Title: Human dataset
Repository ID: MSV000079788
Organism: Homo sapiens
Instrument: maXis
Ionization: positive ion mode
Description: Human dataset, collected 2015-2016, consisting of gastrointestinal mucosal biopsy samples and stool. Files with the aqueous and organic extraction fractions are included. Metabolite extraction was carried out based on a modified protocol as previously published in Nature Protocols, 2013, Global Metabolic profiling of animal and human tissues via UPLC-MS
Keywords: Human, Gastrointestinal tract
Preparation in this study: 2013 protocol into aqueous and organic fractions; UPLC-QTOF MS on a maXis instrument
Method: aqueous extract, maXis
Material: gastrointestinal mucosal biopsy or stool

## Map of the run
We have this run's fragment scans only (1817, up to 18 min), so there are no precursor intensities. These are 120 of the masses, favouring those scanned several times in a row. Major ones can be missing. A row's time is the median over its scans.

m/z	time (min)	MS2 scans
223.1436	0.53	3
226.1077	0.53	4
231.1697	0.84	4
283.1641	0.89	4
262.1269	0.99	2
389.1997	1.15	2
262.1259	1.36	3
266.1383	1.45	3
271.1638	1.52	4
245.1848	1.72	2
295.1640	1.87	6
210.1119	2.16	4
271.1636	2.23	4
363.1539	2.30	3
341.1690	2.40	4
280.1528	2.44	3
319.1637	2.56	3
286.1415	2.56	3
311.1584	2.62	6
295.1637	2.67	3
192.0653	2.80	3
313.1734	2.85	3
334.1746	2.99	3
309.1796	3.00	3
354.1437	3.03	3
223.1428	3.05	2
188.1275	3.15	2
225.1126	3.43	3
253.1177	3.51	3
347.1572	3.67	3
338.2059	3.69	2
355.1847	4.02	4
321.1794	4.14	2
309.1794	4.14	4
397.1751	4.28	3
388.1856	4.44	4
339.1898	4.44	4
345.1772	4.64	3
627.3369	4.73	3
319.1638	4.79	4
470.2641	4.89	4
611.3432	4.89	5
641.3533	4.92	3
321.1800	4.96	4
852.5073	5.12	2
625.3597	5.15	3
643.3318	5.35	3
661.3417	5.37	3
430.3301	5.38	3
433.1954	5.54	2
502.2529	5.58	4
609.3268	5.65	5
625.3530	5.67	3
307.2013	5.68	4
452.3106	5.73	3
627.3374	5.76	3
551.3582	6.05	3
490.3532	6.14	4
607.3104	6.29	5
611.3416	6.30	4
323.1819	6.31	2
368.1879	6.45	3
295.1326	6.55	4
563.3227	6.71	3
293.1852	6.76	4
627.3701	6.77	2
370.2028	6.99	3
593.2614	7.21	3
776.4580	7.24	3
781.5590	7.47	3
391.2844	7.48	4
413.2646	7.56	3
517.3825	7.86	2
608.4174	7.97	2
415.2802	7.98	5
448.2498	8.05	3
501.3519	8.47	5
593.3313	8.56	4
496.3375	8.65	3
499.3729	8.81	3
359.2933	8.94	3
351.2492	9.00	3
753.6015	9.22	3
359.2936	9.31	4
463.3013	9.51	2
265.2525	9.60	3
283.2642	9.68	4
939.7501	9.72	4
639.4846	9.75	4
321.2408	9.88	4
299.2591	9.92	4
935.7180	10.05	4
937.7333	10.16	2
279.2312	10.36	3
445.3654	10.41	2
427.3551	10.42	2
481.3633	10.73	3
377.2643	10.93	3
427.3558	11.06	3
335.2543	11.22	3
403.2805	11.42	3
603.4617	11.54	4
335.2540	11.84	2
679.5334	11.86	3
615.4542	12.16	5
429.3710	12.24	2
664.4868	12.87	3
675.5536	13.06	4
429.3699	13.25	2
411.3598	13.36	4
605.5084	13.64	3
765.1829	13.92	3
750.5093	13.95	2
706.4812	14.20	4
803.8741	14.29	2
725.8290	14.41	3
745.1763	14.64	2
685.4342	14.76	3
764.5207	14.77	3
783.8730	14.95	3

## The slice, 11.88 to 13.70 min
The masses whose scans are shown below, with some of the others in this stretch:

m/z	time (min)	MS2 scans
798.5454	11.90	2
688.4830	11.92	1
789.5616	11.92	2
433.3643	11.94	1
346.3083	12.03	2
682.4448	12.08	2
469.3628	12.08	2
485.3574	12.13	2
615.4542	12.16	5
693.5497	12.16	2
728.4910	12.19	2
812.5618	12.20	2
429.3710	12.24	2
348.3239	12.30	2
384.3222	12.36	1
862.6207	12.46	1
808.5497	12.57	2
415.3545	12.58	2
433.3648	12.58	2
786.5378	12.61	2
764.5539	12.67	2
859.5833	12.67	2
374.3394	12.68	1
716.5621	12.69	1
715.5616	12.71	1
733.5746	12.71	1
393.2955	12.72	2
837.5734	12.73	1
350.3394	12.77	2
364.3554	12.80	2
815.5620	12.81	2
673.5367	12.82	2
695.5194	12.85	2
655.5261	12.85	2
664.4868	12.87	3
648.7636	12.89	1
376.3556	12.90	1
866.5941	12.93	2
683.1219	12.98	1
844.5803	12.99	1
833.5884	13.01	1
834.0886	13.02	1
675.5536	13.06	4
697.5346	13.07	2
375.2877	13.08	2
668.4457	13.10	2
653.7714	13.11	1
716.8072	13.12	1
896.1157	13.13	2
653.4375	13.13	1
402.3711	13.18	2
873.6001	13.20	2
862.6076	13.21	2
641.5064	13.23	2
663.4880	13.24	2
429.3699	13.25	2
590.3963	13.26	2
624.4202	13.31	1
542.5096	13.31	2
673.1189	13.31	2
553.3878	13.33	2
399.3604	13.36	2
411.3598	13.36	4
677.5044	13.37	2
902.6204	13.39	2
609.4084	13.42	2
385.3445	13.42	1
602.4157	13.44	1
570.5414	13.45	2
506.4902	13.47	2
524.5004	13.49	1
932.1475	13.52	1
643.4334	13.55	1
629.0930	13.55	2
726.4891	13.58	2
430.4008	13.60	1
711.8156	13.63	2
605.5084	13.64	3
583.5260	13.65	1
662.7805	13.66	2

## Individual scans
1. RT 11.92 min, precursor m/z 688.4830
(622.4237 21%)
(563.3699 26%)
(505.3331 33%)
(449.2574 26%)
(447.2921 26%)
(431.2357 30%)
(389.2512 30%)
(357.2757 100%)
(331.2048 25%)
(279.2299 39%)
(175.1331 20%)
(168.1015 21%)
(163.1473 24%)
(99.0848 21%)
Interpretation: Fragments with one fitting formula: 163.1473 C12H19+.

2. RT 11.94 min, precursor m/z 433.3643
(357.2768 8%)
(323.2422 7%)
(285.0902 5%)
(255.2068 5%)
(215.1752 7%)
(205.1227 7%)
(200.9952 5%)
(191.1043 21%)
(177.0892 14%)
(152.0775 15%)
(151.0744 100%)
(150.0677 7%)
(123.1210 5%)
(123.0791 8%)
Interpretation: Best ion formula, uncertain: C28H49O3+. A better scan would help confirm this.
Possible structures for C28H48O3 [M+H]+ (probability): 13'-Hydroxy-gamma-tocopherol, Cc1c(O)cc2c(c1C)OC(C)(CCCC(C)CCCC(C)CCCC(C)CO)CC2, p=17%; not listed, p=83%
Peaks: 151.0744 = C9H11O2+; 205.1227 = C13H17O2+

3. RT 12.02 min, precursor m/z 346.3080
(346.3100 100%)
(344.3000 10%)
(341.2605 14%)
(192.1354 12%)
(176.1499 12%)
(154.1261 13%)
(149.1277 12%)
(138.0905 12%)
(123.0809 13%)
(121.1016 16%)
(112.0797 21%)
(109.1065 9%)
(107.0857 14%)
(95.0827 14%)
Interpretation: Best ion formula, uncertain: C23H40NO+. A better scan would help confirm this.

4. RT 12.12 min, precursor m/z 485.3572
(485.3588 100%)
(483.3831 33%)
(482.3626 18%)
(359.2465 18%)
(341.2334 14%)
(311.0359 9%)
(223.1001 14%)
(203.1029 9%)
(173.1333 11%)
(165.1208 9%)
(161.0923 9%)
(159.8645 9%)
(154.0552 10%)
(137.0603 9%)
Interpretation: Fragments with one fitting formula: 173.1333 C13H17+.

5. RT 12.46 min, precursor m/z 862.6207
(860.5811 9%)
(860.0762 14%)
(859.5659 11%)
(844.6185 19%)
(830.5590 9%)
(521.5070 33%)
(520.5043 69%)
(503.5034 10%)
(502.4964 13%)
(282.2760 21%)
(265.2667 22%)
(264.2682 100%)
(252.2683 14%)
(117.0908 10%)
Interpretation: Probably Hex2Cer 34:1;O2, C46H87NO13, as [M+H]+.

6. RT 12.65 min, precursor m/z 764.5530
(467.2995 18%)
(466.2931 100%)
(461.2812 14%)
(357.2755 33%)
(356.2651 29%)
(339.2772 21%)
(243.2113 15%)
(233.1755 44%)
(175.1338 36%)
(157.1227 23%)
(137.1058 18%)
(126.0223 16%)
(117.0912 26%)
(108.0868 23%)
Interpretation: Fragments with one fitting formula: 157.1227 C9H17O2+.

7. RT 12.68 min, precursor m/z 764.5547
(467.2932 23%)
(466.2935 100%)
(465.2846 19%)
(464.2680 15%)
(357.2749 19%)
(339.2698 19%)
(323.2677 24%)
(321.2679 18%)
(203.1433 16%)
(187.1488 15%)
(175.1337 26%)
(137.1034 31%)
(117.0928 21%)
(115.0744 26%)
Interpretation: No confident match or formula.

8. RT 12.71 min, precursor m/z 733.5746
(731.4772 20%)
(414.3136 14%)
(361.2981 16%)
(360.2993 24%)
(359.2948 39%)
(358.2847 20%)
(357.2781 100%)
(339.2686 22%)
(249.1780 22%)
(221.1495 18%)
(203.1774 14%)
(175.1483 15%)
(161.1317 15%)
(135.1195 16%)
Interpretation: Best ion formula, uncertain: C48H77O5+. Likely class: Steroids and steroid derivatives.
Possible structures (probability): CCC=CCC=CCC=CCC=CCC=CCCCCCCCC(=O)OC1CCC2(C)C(CCC3C2CC(O)C2(C)C(C(C)CCC(=O)O)CCC32)C1 as [M+H]+, p=16%; CC(CCC(=O)OC1CCC2(C)C(C1)CC(O)C1C2CCC2(C)C(C(C)CCC(=O)O)CCC12)C1CCC2C3C(O)CC4CCCCC4(C)C3CCC12C as [M+H-H2O]+, p=14%; CC(CCC(=O)O)C1CCC2C3CCC4CC(OC(=O)CCC(C)C5CCC6C7CC(O)C8CC(O)CCC8(C)C7CCC56C)CCC4(C)C3CCC12C as [M+H-H2O]+, p=7%; CC(CCC(=O)OC1CCC2(C)C(C1)CC(O)C1C2CCC2(C)C(C(C)CCC(=O)O)CCC12)C1CCC2C3CCC4CC(O)CCC4(C)C3CCC12C as [M+H-H2O]+ (in silico), p=4%; CC(CCC(=O)O)C1CCC2C3CCC4CC(OC(=O)CCC(C)C5CCC6C7C(O)CC8CC(O)CCC8(C)C7CCC56C)CCC4(C)C3CCC12C as [M+H-H2O]+, p=3%; not listed, p=56%
Peaks: 161.1317 = C12H17+; 175.1483 = C13H19+; 339.2686 = C24H35O+; 357.2781 = C24H37O2+; 358.2847 = C24H38O2+•; 359.2948 = C24H39O2+; 414.3136 = C27H42O3+•

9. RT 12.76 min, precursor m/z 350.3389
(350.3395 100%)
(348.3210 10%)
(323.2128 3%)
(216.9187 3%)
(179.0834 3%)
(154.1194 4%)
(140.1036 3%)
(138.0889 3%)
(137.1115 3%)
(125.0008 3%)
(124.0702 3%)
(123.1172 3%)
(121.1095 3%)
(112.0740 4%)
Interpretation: Fragments with one fitting formula: 123.1172 C9H15+.

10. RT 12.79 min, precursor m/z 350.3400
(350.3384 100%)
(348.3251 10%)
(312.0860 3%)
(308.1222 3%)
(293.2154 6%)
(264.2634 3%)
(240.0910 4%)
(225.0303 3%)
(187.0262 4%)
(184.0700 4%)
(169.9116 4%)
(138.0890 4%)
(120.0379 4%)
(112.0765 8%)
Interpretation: Fragments with one fitting formula: 112.0765 C6H10NO+.

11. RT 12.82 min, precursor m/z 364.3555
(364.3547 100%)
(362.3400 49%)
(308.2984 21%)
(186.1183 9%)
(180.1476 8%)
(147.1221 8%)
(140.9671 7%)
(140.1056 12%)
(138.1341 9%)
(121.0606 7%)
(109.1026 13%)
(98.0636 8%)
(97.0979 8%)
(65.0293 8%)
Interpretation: Unknown.

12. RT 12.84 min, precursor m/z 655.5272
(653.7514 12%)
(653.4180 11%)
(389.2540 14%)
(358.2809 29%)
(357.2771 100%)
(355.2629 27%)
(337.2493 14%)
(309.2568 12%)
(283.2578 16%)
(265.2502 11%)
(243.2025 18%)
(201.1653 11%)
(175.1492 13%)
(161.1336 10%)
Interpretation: Composition C42H71O5+; not identified further. A better scan would help confirm this.

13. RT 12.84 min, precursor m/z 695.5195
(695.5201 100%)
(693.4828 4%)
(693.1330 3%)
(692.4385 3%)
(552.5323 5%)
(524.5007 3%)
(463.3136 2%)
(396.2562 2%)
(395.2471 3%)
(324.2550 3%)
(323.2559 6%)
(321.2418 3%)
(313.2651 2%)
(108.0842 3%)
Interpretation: Composition C42H72NaO6+; not identified further. This ion alone may not settle the call.

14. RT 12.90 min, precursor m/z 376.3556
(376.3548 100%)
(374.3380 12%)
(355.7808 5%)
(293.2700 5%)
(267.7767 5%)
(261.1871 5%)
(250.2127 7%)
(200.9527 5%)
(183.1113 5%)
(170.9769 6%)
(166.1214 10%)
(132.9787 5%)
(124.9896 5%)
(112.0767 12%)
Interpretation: Best ion formula, uncertain: C23H47NNaO+. This ion alone may not settle the call.

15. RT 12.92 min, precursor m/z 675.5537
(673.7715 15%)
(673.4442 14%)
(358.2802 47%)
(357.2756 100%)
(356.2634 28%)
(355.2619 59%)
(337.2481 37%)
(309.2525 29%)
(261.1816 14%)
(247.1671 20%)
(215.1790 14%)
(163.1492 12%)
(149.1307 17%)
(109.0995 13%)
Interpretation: Best ion formula, uncertain: C42H75O6+. A better scan would help confirm this.

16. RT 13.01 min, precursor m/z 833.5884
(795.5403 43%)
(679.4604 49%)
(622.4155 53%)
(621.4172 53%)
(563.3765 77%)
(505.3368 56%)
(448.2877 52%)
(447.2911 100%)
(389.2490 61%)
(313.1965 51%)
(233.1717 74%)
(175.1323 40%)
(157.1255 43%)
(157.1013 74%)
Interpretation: Fragments with one fitting formula: 157.1013 C12H13+.

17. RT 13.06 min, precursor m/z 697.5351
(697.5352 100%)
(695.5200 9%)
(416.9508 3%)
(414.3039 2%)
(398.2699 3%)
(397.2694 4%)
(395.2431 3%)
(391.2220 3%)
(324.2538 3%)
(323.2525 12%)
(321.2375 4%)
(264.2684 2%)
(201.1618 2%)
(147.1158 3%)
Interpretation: Best ion formula, uncertain: C42H74NaO6+. This ion alone may not settle the call.

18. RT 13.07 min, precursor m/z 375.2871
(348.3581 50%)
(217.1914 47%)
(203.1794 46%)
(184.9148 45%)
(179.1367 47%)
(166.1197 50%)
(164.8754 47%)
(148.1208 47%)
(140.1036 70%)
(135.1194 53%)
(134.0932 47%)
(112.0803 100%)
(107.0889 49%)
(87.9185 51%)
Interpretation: Best ion formula, uncertain: C24H39O3+. A better scan would help confirm this. Some main peaks are unassigned, so the spectrum may be mixed.

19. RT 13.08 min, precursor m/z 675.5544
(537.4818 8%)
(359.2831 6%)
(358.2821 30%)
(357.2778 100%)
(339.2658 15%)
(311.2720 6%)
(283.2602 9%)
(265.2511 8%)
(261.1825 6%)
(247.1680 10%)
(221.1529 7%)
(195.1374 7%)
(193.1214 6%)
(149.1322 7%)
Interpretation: Likely formula C42H74O6 ([M+H]+, ion C42H75O6+).
Possible structures for C42H74O6 [M+H]+ (probability): CCCCCCC(O)CCCCCCCCCCC(=O)OC1CCC2(C)C(CCC3C2CC(O)C2(C)C(C(C)CCC(=O)O)CCC32)C1 (in silico), p=8%; CCCCCCC(O)CCCCCCCCCCC(=O)OC1CCC2(C)C(C1)CC(O)C1C2CCC2(C)C(C(C)CCC(=O)O)CCC12 (in silico), p=6%; not listed, p=86%
Peaks: 149.1322 = C11H17+; 193.1214 = C12H17O2+; 195.1374 = C12H19O2+; 221.1529 = C14H21O2+; 247.1680 = C16H23O2+; 265.2511 = C18H33O+; 311.2720 = C23H35+; 339.2658 = C24H35O+; 357.2778 = C24H37O2+

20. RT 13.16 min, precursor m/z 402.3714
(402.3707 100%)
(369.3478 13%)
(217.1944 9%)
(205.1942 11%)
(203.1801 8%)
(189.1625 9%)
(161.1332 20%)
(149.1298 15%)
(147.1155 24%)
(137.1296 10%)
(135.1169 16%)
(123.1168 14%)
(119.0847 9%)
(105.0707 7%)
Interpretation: Composition C27H48NO+; not identified further. A better scan would help confirm this.

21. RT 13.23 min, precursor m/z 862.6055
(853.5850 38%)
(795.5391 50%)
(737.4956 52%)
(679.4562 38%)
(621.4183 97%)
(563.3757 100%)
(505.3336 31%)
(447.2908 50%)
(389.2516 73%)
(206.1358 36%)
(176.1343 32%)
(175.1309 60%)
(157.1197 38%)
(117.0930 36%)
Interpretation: Unknown.

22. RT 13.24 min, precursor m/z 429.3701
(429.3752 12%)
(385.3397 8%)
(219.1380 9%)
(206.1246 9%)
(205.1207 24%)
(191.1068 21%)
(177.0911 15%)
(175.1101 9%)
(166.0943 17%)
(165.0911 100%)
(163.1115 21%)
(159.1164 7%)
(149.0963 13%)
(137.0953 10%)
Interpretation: Likely formula C29H48O2 ([M+H]+, ion C29H49O2+). Likely class: Prenol lipids.
Peaks: 137.0953 = C9H13O+; 149.0963 = C10H13O+; 159.1164 = C12H15+; 163.1115 = C11H15O+; 165.0911 = C10H13O2+; 177.0911 = C11H13O2+; 191.1068 = C12H15O2+; 205.1207 = C13H17O2+; 219.1380 = C14H19O2+; 429.3752 = C29H49O2+ precursor

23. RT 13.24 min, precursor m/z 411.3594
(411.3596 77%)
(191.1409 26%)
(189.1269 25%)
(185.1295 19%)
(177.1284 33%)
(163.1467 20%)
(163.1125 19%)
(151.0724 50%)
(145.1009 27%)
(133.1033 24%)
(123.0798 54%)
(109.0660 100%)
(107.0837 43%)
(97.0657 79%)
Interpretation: Best ion formula, uncertain: C29H47O+. A better scan would help confirm this.

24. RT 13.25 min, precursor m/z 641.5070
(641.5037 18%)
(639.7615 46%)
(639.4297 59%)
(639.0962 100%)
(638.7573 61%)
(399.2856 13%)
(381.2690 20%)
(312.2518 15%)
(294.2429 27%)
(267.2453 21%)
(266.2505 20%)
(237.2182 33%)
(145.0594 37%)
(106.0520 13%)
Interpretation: Best ion formula, uncertain: C36H69N2O7+. Some main peaks are unassigned, so the spectrum may be mixed.

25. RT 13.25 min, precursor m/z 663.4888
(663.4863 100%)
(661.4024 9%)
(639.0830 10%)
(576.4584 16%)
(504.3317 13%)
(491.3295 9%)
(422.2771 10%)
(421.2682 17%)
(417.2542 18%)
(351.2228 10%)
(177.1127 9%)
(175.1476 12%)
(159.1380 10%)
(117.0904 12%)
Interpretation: Tentatively CCCCCCCCCCCC(=O)OC(CCCCCCCCCC)CCCCCCCC(=O)NCC(=O)NC(CO)C(=O)O or a related isomer (C36H68N2O7, [M+Na]+). This ion alone may not settle the call.
Peaks: 117.0904 = C6H13O2+; 159.1380 = C9H19O2+; 175.1476 = C13H19+; 351.2228 = C17H32N2NaO4+; 417.2542 = C18H38N2NaO7+; 421.2682 = C21H38N2NaO5+; 504.3317 = C27H47NNaO6+; 663.4863 = C36H68N2NaO7+ precursor

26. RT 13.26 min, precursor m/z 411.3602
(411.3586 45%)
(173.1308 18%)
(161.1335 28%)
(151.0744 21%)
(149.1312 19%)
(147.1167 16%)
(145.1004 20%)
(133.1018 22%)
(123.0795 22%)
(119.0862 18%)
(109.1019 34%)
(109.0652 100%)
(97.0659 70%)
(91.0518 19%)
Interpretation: Best ion formula, uncertain: C29H47O+. A better scan would help confirm this.

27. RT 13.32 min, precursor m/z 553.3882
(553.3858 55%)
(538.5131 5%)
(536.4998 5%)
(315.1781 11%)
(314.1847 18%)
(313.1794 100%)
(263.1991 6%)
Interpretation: Best ion formula, uncertain: C30H58NaO5S+.
Possible structures for C30H58O5S [M+Na]+ (probability): Didodecyl 3,3'-sulphinylbispropionate, CCCCCCCCCCCCOC(=O)CC[S+]([O-])CCC(=O)OCCCCCCCCCCCC, p=18%; not listed, p=82%
Peaks: 313.1794 = C15H30NaO3S+; 553.3858 = C30H58NaO5S+ precursor

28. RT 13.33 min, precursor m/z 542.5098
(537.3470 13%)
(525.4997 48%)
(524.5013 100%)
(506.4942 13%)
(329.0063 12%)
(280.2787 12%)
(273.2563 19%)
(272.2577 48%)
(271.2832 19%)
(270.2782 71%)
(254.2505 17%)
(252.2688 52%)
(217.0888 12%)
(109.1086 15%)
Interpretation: Likely formula C33H67NO4 ([M+H]+, ion C33H68NO4+).

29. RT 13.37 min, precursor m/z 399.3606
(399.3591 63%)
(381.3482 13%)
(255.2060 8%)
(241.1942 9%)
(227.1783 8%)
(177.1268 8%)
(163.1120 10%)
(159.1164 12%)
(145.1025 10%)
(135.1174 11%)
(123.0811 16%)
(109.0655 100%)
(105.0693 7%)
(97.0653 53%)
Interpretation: [M+H]+ of C28H46O; best candidate, uncertain: campest-4-en-3-one, CC(C)C(C)CCC(C)C1CCC2C3CCC4=CC(=O)CCC4(C)C3CCC12C.
Possible structures for C28H46O [M+H]+ (probability): campest-4-en-3-one, CC(C)C(C)CCC(C)C1CCC2C3CCC4=CC(=O)CCC4(C)C3CCC12C, p=67%; CCC(C)CCCC(C)C1CCC2C3CCC4=CC(=O)CCC4(C)C3CCC12C, p=3%; not listed, p=30%
Peaks: 97.0653 = C6H9O+; 105.0693 = C8H9+; 109.0655 = C7H9O+; 123.0811 = C8H11O+; 135.1174 = C10H15+; 159.1164 = C12H15+; 163.1120 = C11H15O+; 177.1268 = C12H17O+; 227.1783 = C17H23+; 241.1942 = C18H25+; 399.3591 = C28H47O+ precursor

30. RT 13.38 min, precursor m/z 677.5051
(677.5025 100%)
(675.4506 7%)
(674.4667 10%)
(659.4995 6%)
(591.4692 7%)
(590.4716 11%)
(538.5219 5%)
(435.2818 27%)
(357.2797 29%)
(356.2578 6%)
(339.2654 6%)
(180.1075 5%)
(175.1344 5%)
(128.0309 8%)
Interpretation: Tentatively CCCCCCCCCCCCCC(CCCCCCCC(=O)NCC(=O)NC(CO)C(=O)O)OC(=O)CCCCCCCCC or a related isomer (C37H70N2O7, [M+Na]+). This ion alone may not settle the call.
Peaks: 128.0309 = C3H7NNaO3+; 175.1344 = C12H17N+•; 357.2797 = C24H37O2+; 435.2818 = C22H40N2NaO5+; 538.5219 = C34H68NO3+; 590.4716 = C34H65NNaO5+ (C3H5NO2 lost); 659.4995 = C37H68N2NaO6+ (H2O lost); 677.5025 = C37H70N2NaO7+ precursor

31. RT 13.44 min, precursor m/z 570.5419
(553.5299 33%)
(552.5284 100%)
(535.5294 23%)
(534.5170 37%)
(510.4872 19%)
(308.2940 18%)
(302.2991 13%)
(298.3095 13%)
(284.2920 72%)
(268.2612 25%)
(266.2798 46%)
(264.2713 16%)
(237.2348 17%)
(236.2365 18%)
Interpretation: Best ion formula, uncertain: C35H72NO4+.

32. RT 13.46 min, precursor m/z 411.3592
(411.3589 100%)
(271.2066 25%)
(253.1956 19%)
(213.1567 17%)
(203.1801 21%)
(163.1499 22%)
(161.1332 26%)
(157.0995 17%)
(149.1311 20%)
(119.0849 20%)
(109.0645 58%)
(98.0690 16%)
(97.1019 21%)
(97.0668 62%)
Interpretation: Best ion formula, uncertain: C29H47O+. A better scan would help confirm this.

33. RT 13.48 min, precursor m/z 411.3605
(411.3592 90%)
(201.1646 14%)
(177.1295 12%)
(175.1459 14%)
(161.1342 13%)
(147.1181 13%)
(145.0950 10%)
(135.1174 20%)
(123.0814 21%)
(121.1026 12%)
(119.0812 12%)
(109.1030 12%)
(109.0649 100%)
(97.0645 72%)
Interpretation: Best ion formula, uncertain: C29H47O+.
Possible structures for C29H46O [M+H]+ (probability): Stigmasta-4,22-dien-3-one, CCC(C=CC(C)C1CCC2C3CCC4=CC(=O)CCC4(C)C3CCC12C)C(C)C, p=8%; CCC(=CCC(C)C)C(C)C1CCC2C3CCC4=CC(=O)CCC4(C)C3CCC12C, p=6%; C=C(CCC(C)C1CCC2C3CCC4=CC(=O)CCC4(C)C3CCC12C)C(C)(C)C, p=6%; C=C(C)C(C)(C)CCC(C)C1CCC2C3CCC4=CC(=O)CCC4(C)C3CCC12C, p=6%; C=C(CCC(C)C1CCC2C3CCC4=CC(=O)CCC4(C)C3CCC12C)C(C)CC, p=4%; not listed, p=70%
Peaks: 97.0645 = C6H9O+; 109.0649 = C7H9O+; 123.0814 = C8H11O+; 135.1174 = C10H15+; 201.1646 = C15H21+; 411.3592 = C29H47O+ precursor

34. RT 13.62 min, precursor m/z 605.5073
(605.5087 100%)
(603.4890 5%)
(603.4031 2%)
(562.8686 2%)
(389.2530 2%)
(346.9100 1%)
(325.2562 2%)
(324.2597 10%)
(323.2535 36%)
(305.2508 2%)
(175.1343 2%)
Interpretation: Tentatively 12-(12-hydroxyoctadecanoyloxy)octadecanoic acid, CCCCCCC(O)CCCCCCCCCCC(=O)OC(CCCCCC)CCCCCCCCCCC(=O)O or a related isomer (C36H70O5, [M+Na]+). This ion alone may not settle the call.
Peaks: 323.2535 = C18H36NaO3+; 605.5087 = C36H70NaO5+ precursor

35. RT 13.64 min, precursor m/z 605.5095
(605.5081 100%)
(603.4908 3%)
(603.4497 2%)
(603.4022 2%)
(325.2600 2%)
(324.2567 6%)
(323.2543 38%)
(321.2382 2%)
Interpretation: Likely formula C36H70O5 ([M+Na]+, ion C36H70NaO5+). This ion alone may not settle the call.
Peaks: 321.2382 = C18H34NaO3+; 323.2543 = C18H36NaO3+; 605.5081 = C36H70NaO5+ precursor

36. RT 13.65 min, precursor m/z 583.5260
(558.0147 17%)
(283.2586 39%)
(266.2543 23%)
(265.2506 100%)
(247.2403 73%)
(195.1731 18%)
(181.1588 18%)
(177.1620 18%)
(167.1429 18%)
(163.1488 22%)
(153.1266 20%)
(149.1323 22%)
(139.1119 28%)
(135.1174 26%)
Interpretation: Comes out with scan 34, and the two masses fit one molecule, C36H70O5, as [M+Na]+ there and [M+H]+ here. Tentatively 12-(12-hydroxyoctadecanoyloxy)octadecanoic acid, CCCCCCC(O)CCCCCCCCCCC(=O)OC(CCCCCC)CCCCCCCCCCC(=O)O or a related isomer (C36H70O5, [M+H]+). Likely class: Fatty Acyls.
Possible structures for C36H70O5 [M+H]+ (probability): 12-(12-hydroxyoctadecanoyloxy)octadecanoic acid, CCCCCCC(O)CCCCCCCCCCC(=O)OC(CCCCCC)CCCCCCCCCCC(=O)O, p=23%; 12-(7-hydroxyoctadecanoyloxy)octadecanoic acid, CCCCCCCCCCCC(O)CCCCCC(=O)OC(CCCCCC)CCCCCCCCCCC(=O)O, p=8%; 2-(12-hydroxyoctadecanoyloxy)octadecanoic acid, CCCCCCCCCCCCCCCCC(OC(=O)CCCCCCCCCCC(O)CCCCCC)C(=O)O, p=8%; 2-(18-hydroxyoctadecanoyloxy)octadecanoic acid, CCCCCCCCCCCCCCCCC(OC(=O)CCCCCCCCCCCCCCCCCO)C(=O)O, p=4%; not listed, p=57%
Peaks: 135.1174 = C10H15+; 139.1119 = C9H15O+; 149.1323 = C11H17+; 153.1266 = C10H17O+; 163.1488 = C12H19+; 167.1429 = C11H19O+; 181.1588 = C12H21O+; 195.1731 = C13H23O+; 247.2403 = C18H31+; 265.2506 = C18H33O+

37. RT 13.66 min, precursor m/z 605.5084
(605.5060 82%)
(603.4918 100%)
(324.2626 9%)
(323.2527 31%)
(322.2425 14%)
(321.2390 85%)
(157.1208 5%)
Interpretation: Formula candidates: C33H69N2O7+, score 0.19.

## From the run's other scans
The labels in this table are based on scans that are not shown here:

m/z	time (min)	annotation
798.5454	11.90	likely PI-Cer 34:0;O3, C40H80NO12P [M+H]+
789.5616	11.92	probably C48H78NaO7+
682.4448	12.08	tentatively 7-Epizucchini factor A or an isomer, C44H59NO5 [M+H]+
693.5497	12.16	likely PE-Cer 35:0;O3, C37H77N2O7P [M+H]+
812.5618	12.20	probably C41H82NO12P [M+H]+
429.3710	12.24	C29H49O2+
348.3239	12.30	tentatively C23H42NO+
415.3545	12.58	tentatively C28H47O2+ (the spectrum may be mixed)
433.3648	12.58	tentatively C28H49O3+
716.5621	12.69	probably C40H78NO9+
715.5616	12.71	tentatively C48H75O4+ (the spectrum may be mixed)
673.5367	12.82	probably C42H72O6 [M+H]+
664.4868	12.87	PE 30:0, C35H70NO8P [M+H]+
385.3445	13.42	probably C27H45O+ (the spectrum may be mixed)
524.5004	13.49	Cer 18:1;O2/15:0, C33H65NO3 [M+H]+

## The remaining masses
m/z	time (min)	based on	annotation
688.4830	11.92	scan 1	not assigned
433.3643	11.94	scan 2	tentatively C28H49O3+
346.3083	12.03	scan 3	tentatively C23H40NO+
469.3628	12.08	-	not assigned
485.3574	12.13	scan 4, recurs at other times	not assigned (perhaps background, or a peak's tail)
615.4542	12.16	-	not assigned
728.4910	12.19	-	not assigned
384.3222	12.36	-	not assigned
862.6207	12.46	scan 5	likely Hex2Cer 34:1;O2, C46H87NO13 [M+H]+
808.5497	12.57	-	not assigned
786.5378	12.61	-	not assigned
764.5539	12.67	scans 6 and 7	not assigned
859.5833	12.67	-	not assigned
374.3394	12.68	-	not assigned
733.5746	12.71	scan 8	tentatively C48H77O5+
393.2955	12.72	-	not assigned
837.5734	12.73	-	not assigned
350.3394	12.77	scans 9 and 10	not assigned
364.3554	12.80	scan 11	not assigned
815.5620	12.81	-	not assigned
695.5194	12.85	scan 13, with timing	probably [M+Na]+ of the molecule that gives 673.5367 (C42H72O6)
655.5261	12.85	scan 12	probably C42H71O5+
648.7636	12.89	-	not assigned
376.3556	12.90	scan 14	tentatively C23H47NNaO+
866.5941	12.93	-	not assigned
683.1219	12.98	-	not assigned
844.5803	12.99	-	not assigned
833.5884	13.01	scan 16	not assigned
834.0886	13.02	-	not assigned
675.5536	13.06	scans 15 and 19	probably C42H74O6 [M+H]+
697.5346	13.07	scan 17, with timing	probably [M+Na]+ of the molecule that gives 675.5536 (C42H74O6)
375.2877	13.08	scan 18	tentatively C24H39O3+ (the spectrum may be mixed)
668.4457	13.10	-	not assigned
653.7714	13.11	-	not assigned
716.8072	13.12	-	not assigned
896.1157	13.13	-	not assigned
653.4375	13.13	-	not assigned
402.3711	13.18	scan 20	probably C27H48NO+
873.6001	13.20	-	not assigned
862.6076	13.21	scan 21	not assigned
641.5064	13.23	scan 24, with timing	probably [M+H]+ of the molecule that gives 663.4880 (C36H68N2O7)
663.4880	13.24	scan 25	tentatively CCCCCCCCCCCC(=O)OC(CCCCCCCCCC)CCCCCCCC(=O)NCC(=O)NC(CO)C(=O)O or an isomer, C36H68N2O7 [M+Na]+
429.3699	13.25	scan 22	probably C29H48O2 [M+H]+
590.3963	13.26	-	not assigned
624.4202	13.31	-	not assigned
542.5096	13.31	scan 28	probably C33H67NO4 [M+H]+
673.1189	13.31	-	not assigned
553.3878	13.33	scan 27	tentatively C30H58NaO5S+
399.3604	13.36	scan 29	tentatively campest-4-en-3-one, C28H46O [M+H]+
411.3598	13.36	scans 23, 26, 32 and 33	tentatively C29H47O+
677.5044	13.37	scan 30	tentatively CCCCCCCCCCCCCC(CCCCCCCC(=O)NCC(=O)NC(CO)C(=O)O)OC(=O)CCCCCCCCC or an isomer, C37H70N2O7 [M+Na]+
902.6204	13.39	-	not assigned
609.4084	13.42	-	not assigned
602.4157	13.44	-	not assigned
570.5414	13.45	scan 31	tentatively C35H72NO4+
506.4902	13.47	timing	probably [M+H-H2O]+ of the molecule that gives 524.5004 (Cer 18:1;O2/15:0)
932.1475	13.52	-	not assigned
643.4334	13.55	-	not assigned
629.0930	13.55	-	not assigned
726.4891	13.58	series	probably an ethoxylated polymer, in a series with steps of C2H4O
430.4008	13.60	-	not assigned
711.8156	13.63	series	probably an ethoxylated polymer, in a series with steps of C2H4O
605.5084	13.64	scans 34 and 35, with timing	probably [M+Na]+ of the molecule that gives 583.5260 (C36H70O5), usually a lab contaminant
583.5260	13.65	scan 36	tentatively 12-(12-hydroxyoctadecanoyloxy)octadecanoic acid or an isomer, C36H70O5 [M+H]+, usually a lab contaminant
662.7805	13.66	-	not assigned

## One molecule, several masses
- At 12.82 min, 2 masses probably come from one molecule, C42H72O6: 673.5367 [M+H]+ and 695.5194 [M+Na]+.
- At 13.06 min, 2 masses probably come from one molecule, C42H74O6: 675.5536 [M+H]+ and 697.5346 [M+Na]+.
- At 13.24 min, 2 masses probably come from one molecule, tentatively CCCCCCCCCCCC(=O)OC(CCCCCCCCCC)CCCCCCCC(=O)NCC(=O)NC(CO)C(=O)O or an isomer (C36H68N2O7): 663.4880 [M+Na]+ and 641.5064 [M+H]+.
- At 13.49 min, 2 masses probably come from one molecule, Cer 18:1;O2/15:0 (C33H65NO3): 524.5004 [M+H]+ and 506.4902 [M+H-H2O]+.
- At 13.65 min, 2 masses probably come from one molecule, tentatively 12-(12-hydroxyoctadecanoyloxy)octadecanoic acid or an isomer (C36H70O5), usually a lab contaminant: 583.5260 [M+H]+ and 605.5084 [M+Na]+.